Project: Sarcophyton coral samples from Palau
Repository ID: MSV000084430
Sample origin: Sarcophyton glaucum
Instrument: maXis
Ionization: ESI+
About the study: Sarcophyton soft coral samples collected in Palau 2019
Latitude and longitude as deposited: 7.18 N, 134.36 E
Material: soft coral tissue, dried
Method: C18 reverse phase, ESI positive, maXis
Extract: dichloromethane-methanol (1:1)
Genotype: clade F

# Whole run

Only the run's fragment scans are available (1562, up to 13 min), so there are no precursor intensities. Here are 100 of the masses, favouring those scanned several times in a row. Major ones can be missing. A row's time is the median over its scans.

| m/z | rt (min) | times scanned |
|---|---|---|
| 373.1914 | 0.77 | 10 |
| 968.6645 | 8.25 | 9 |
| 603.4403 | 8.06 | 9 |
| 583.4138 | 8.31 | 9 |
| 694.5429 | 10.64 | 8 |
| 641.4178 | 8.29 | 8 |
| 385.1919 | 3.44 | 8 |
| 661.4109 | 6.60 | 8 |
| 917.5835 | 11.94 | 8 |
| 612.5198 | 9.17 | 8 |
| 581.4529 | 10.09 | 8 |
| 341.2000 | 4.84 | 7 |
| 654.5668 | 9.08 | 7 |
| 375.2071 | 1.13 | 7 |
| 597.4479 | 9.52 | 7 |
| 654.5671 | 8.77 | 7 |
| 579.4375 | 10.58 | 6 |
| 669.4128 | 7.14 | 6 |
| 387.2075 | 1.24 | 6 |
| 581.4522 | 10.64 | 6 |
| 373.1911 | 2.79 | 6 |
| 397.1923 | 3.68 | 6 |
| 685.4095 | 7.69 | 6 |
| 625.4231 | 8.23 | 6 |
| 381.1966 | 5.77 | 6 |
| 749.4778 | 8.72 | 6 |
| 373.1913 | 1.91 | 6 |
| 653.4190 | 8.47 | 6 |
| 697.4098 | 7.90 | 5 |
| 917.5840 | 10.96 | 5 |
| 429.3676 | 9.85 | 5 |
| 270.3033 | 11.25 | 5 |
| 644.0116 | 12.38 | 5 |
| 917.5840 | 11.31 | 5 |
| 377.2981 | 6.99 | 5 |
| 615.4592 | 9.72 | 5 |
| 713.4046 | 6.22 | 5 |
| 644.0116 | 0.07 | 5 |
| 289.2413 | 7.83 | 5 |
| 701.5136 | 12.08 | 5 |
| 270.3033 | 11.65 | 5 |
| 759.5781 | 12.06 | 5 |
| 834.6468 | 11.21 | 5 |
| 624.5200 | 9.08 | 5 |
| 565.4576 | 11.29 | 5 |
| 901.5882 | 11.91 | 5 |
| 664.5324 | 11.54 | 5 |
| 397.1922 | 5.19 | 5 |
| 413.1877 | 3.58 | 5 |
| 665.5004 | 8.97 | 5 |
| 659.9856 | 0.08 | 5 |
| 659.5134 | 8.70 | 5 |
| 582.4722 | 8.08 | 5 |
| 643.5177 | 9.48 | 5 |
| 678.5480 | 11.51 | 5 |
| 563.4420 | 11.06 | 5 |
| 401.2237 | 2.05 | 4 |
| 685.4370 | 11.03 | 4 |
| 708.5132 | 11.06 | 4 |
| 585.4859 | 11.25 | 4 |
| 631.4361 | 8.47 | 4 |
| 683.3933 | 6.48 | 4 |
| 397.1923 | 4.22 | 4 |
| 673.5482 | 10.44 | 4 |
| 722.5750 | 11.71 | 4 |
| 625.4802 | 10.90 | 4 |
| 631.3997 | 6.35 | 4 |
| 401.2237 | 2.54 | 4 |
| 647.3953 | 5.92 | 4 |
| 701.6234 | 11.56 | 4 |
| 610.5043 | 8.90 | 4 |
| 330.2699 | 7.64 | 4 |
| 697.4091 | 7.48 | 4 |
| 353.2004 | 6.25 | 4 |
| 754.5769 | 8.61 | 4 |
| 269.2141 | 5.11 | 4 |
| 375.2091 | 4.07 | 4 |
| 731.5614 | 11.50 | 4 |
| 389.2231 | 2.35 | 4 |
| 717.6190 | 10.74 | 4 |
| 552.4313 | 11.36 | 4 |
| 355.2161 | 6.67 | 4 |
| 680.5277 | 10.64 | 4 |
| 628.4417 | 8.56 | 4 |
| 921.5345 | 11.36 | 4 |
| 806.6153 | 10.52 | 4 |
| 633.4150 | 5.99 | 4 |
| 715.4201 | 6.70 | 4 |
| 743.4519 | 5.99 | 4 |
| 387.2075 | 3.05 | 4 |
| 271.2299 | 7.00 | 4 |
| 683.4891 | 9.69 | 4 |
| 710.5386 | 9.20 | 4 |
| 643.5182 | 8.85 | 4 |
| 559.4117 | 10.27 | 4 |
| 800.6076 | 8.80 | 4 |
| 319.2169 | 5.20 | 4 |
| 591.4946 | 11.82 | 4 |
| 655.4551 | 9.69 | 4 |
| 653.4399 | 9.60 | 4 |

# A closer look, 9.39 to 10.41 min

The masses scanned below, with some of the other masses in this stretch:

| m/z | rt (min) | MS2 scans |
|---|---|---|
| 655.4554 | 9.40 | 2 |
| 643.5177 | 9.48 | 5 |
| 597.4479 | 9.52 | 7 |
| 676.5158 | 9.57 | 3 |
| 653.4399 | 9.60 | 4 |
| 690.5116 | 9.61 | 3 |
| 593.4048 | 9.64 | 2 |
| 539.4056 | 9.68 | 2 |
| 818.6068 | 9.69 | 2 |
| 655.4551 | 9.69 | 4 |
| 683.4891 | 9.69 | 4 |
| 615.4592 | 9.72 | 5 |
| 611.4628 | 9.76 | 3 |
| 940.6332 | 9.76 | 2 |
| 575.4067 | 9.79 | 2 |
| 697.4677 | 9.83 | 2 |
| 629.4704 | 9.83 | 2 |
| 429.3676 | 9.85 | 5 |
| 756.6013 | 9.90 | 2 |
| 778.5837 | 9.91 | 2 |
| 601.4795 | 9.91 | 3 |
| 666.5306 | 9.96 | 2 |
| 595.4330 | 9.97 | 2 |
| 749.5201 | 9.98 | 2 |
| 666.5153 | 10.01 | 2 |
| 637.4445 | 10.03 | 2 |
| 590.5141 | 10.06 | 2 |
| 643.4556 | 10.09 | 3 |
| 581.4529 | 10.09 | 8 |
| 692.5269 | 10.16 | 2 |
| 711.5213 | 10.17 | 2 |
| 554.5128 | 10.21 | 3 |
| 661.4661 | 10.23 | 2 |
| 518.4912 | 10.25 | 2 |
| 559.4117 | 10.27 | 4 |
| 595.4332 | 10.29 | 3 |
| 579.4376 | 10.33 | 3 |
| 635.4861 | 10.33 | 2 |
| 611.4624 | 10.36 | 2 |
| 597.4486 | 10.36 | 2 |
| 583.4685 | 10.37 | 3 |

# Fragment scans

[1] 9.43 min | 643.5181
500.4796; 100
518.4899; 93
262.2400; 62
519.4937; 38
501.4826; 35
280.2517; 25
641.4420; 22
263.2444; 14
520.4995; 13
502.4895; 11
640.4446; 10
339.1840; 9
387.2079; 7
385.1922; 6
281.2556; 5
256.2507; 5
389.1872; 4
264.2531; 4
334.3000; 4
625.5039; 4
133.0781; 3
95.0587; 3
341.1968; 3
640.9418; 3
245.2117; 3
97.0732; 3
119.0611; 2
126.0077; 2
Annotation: Best ion formula, uncertain: C36H72N2O5P+. This ion alone may not settle the call.

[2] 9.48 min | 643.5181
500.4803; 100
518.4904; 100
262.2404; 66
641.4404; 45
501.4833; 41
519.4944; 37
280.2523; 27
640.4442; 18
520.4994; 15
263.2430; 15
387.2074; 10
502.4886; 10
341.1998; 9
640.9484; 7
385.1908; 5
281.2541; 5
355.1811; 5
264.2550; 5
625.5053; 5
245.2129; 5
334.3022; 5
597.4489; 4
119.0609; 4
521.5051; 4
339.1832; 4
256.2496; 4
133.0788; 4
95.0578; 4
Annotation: Best ion formula, uncertain: C36H72N2O5P+. This ion alone may not settle the call.

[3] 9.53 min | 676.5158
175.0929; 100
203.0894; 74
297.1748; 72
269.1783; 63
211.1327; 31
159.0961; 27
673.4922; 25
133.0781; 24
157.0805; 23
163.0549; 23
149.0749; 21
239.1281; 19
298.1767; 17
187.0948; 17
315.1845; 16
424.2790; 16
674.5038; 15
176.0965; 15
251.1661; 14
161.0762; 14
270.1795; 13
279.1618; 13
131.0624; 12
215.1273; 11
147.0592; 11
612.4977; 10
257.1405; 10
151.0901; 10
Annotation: Losses from the precursor: CH2O2 + H2O to 612.4977.

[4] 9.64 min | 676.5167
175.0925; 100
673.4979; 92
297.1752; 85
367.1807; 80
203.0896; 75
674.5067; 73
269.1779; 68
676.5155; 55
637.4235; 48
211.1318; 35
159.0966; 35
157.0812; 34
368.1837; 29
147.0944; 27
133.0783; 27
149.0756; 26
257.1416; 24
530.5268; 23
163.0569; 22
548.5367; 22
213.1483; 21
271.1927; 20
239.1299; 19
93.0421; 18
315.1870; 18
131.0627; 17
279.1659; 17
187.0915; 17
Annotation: Not annotated.

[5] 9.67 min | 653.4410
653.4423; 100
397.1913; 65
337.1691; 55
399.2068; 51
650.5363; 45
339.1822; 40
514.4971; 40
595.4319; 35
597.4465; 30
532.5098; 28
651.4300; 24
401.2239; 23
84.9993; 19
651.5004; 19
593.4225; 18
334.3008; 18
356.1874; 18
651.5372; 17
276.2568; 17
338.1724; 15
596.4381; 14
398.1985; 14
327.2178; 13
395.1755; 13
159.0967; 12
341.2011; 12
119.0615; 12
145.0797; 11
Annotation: Unknown.

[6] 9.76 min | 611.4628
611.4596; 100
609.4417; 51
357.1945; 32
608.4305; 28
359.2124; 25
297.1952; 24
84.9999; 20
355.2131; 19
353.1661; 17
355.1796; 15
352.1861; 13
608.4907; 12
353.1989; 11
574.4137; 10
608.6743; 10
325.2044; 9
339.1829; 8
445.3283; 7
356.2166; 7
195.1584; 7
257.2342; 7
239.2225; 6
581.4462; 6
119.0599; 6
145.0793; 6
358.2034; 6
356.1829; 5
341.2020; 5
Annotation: Fragments with one fitting formula: 119.0599 C7H7N2+.

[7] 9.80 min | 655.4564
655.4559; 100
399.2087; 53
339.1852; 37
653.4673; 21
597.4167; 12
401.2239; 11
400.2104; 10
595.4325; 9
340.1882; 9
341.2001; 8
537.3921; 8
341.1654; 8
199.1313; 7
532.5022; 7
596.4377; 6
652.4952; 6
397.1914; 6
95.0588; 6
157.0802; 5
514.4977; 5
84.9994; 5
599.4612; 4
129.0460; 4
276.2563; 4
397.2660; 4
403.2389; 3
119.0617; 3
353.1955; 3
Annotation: Losses from the precursor: C2H4O2 to 595.4325.

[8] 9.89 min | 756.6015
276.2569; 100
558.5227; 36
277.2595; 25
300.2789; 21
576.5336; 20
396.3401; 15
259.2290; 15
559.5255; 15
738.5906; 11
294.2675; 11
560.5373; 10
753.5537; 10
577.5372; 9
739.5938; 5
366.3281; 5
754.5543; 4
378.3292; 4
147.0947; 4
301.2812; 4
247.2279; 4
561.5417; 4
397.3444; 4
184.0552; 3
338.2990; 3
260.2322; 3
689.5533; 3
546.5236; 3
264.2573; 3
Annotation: Best ion formula, uncertain: C43H82NO9+. This scan alone may not settle the call. Much of the strong signal is not assigned to this ion.

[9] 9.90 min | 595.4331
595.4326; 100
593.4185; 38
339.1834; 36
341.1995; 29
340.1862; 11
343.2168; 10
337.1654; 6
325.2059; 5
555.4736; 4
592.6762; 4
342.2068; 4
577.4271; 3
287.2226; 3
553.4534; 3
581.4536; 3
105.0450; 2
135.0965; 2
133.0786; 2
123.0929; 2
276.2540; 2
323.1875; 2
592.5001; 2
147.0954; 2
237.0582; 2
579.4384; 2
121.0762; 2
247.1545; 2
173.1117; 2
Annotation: Fragments with one fitting formula: 121.0762 C7H9N2+, 105.0450 C6H5N2+.

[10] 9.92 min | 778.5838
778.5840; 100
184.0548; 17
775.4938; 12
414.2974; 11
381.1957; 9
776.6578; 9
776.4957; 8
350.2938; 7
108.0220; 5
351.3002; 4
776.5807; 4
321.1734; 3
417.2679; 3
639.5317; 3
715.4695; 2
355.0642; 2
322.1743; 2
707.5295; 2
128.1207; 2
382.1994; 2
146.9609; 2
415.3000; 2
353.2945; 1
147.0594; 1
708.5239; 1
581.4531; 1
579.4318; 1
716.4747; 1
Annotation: Best ion formula, uncertain: C43H81NNaO9+. This ion alone may not settle the call.

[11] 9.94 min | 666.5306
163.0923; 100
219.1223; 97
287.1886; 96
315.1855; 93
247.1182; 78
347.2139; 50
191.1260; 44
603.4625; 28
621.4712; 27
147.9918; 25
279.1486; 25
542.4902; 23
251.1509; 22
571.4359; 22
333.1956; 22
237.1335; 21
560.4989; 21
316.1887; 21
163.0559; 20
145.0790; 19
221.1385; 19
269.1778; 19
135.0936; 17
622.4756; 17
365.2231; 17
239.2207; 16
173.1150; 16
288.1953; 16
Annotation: Best ion formula, uncertain: C39H72NO7+. This ion alone may not settle the call.

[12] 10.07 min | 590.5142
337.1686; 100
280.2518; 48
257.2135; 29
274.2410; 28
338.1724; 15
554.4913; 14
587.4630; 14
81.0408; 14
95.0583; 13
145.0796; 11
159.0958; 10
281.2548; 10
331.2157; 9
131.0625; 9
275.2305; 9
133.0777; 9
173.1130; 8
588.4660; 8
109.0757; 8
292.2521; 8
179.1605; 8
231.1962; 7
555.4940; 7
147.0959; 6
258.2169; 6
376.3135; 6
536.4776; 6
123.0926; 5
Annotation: Losses from the precursor: 2 H2O to 554.4913. Fragments with one fitting formula: 109.0757 C6H9N2+.

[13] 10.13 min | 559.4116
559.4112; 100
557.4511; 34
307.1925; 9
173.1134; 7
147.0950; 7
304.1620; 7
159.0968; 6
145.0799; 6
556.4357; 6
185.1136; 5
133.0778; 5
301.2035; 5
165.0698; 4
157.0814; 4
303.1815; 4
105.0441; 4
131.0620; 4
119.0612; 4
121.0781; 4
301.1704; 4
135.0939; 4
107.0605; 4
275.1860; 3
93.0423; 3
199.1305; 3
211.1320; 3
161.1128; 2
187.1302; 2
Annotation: Fragments with one fitting formula: 107.0605 C6H7N2+, 105.0441 C6H5N2+.

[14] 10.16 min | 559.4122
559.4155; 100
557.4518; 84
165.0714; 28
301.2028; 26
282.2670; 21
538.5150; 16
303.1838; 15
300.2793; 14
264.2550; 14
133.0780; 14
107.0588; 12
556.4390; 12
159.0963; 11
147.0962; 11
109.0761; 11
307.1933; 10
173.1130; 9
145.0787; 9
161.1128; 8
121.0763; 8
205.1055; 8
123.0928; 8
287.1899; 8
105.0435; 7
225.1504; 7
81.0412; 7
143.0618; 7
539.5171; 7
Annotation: Fragments with one fitting formula: 121.0763 C7H9N2+, 109.0761 C6H9N2+.

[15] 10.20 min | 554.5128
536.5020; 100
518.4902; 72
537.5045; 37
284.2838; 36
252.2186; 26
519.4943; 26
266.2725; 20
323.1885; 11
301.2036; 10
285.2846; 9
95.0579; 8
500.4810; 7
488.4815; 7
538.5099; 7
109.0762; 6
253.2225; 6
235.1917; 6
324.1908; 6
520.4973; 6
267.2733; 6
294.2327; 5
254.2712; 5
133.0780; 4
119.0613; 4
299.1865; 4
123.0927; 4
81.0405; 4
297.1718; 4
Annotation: Losses from the precursor: H2O to 536.5020, 2 H2O to 518.4902. Fragments with one fitting formula: 109.0762 C6H9N2+.

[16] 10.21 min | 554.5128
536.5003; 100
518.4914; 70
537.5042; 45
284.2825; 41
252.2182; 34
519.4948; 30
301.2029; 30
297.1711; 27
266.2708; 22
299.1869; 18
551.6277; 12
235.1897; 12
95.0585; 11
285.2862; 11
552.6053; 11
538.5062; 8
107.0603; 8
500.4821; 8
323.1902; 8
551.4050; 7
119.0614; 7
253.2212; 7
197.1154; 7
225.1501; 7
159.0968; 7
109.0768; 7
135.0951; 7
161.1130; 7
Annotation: Losses from the precursor: H2O to 536.5003, 2 H2O to 518.4914. Fragments with one fitting formula: 107.0603 C6H7N2+.

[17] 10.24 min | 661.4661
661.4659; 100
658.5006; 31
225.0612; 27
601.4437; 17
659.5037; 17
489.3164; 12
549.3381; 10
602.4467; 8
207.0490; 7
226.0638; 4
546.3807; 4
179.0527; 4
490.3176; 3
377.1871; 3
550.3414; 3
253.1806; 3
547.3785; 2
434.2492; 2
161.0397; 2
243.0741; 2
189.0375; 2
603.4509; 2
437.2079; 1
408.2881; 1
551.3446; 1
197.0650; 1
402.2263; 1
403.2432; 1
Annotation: Best ion formula, uncertain: C37H66NaO8+.

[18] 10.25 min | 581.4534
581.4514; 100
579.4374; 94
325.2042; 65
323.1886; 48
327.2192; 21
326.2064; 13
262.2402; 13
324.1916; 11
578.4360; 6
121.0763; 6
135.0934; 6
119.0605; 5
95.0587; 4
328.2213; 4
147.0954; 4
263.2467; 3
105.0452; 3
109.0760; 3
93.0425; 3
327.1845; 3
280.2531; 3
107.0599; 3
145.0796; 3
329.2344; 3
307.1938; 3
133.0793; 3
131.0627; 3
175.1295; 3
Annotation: Fragments with one fitting formula: 121.0763 C7H9N2+, 119.0605 C7H7N2+.

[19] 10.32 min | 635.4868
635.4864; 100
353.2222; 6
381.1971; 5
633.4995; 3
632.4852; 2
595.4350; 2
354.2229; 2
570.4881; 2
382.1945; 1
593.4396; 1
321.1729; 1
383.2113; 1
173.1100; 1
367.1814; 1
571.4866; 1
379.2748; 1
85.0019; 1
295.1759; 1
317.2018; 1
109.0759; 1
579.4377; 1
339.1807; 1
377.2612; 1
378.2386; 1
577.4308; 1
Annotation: Losses from the precursor: C3H6 to 593.4396. Fragments with one fitting formula: 109.0759 C6H9N2+.

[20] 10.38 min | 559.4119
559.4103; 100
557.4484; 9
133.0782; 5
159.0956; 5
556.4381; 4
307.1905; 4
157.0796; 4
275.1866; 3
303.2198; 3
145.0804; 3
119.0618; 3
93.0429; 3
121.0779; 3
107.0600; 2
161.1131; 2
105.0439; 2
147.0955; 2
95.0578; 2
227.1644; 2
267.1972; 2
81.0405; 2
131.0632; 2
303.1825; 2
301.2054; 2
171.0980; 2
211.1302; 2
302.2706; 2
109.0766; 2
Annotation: Fragments with one fitting formula: 109.0766 C6H9N2+, 107.0600 C6H7N2+.

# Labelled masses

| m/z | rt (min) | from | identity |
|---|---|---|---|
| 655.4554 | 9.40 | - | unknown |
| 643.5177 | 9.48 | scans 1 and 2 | tentatively C36H72N2O5P+ |
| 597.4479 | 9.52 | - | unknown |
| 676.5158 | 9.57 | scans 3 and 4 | unknown |
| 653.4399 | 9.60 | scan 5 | unknown |
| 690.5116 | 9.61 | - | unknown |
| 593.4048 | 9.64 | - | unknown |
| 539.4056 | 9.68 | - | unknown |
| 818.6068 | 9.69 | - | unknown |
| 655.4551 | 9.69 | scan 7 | unknown |
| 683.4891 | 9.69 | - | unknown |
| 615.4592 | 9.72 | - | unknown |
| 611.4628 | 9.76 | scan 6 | unknown |
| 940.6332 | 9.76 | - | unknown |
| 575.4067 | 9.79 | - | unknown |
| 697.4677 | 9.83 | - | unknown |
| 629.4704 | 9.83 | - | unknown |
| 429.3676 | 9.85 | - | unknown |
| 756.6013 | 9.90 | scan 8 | tentatively C43H82NO9+ (the spectrum may be mixed) |
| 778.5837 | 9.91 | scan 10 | tentatively C43H81NNaO9+ |
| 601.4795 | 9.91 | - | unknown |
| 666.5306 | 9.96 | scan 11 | tentatively C39H72NO7+ |
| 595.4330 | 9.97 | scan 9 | unknown |
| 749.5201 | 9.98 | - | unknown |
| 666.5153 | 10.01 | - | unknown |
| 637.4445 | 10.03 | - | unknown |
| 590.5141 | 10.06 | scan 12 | unknown |
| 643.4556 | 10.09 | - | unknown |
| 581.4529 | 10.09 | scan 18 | unknown |
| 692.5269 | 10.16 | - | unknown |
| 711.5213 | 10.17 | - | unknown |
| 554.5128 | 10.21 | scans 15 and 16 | unknown |
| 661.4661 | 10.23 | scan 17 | tentatively C37H66NaO8+ |
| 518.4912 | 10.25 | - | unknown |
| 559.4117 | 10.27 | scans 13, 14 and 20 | unknown |
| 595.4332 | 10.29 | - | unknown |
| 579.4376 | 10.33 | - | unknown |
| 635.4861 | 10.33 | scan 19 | unknown |
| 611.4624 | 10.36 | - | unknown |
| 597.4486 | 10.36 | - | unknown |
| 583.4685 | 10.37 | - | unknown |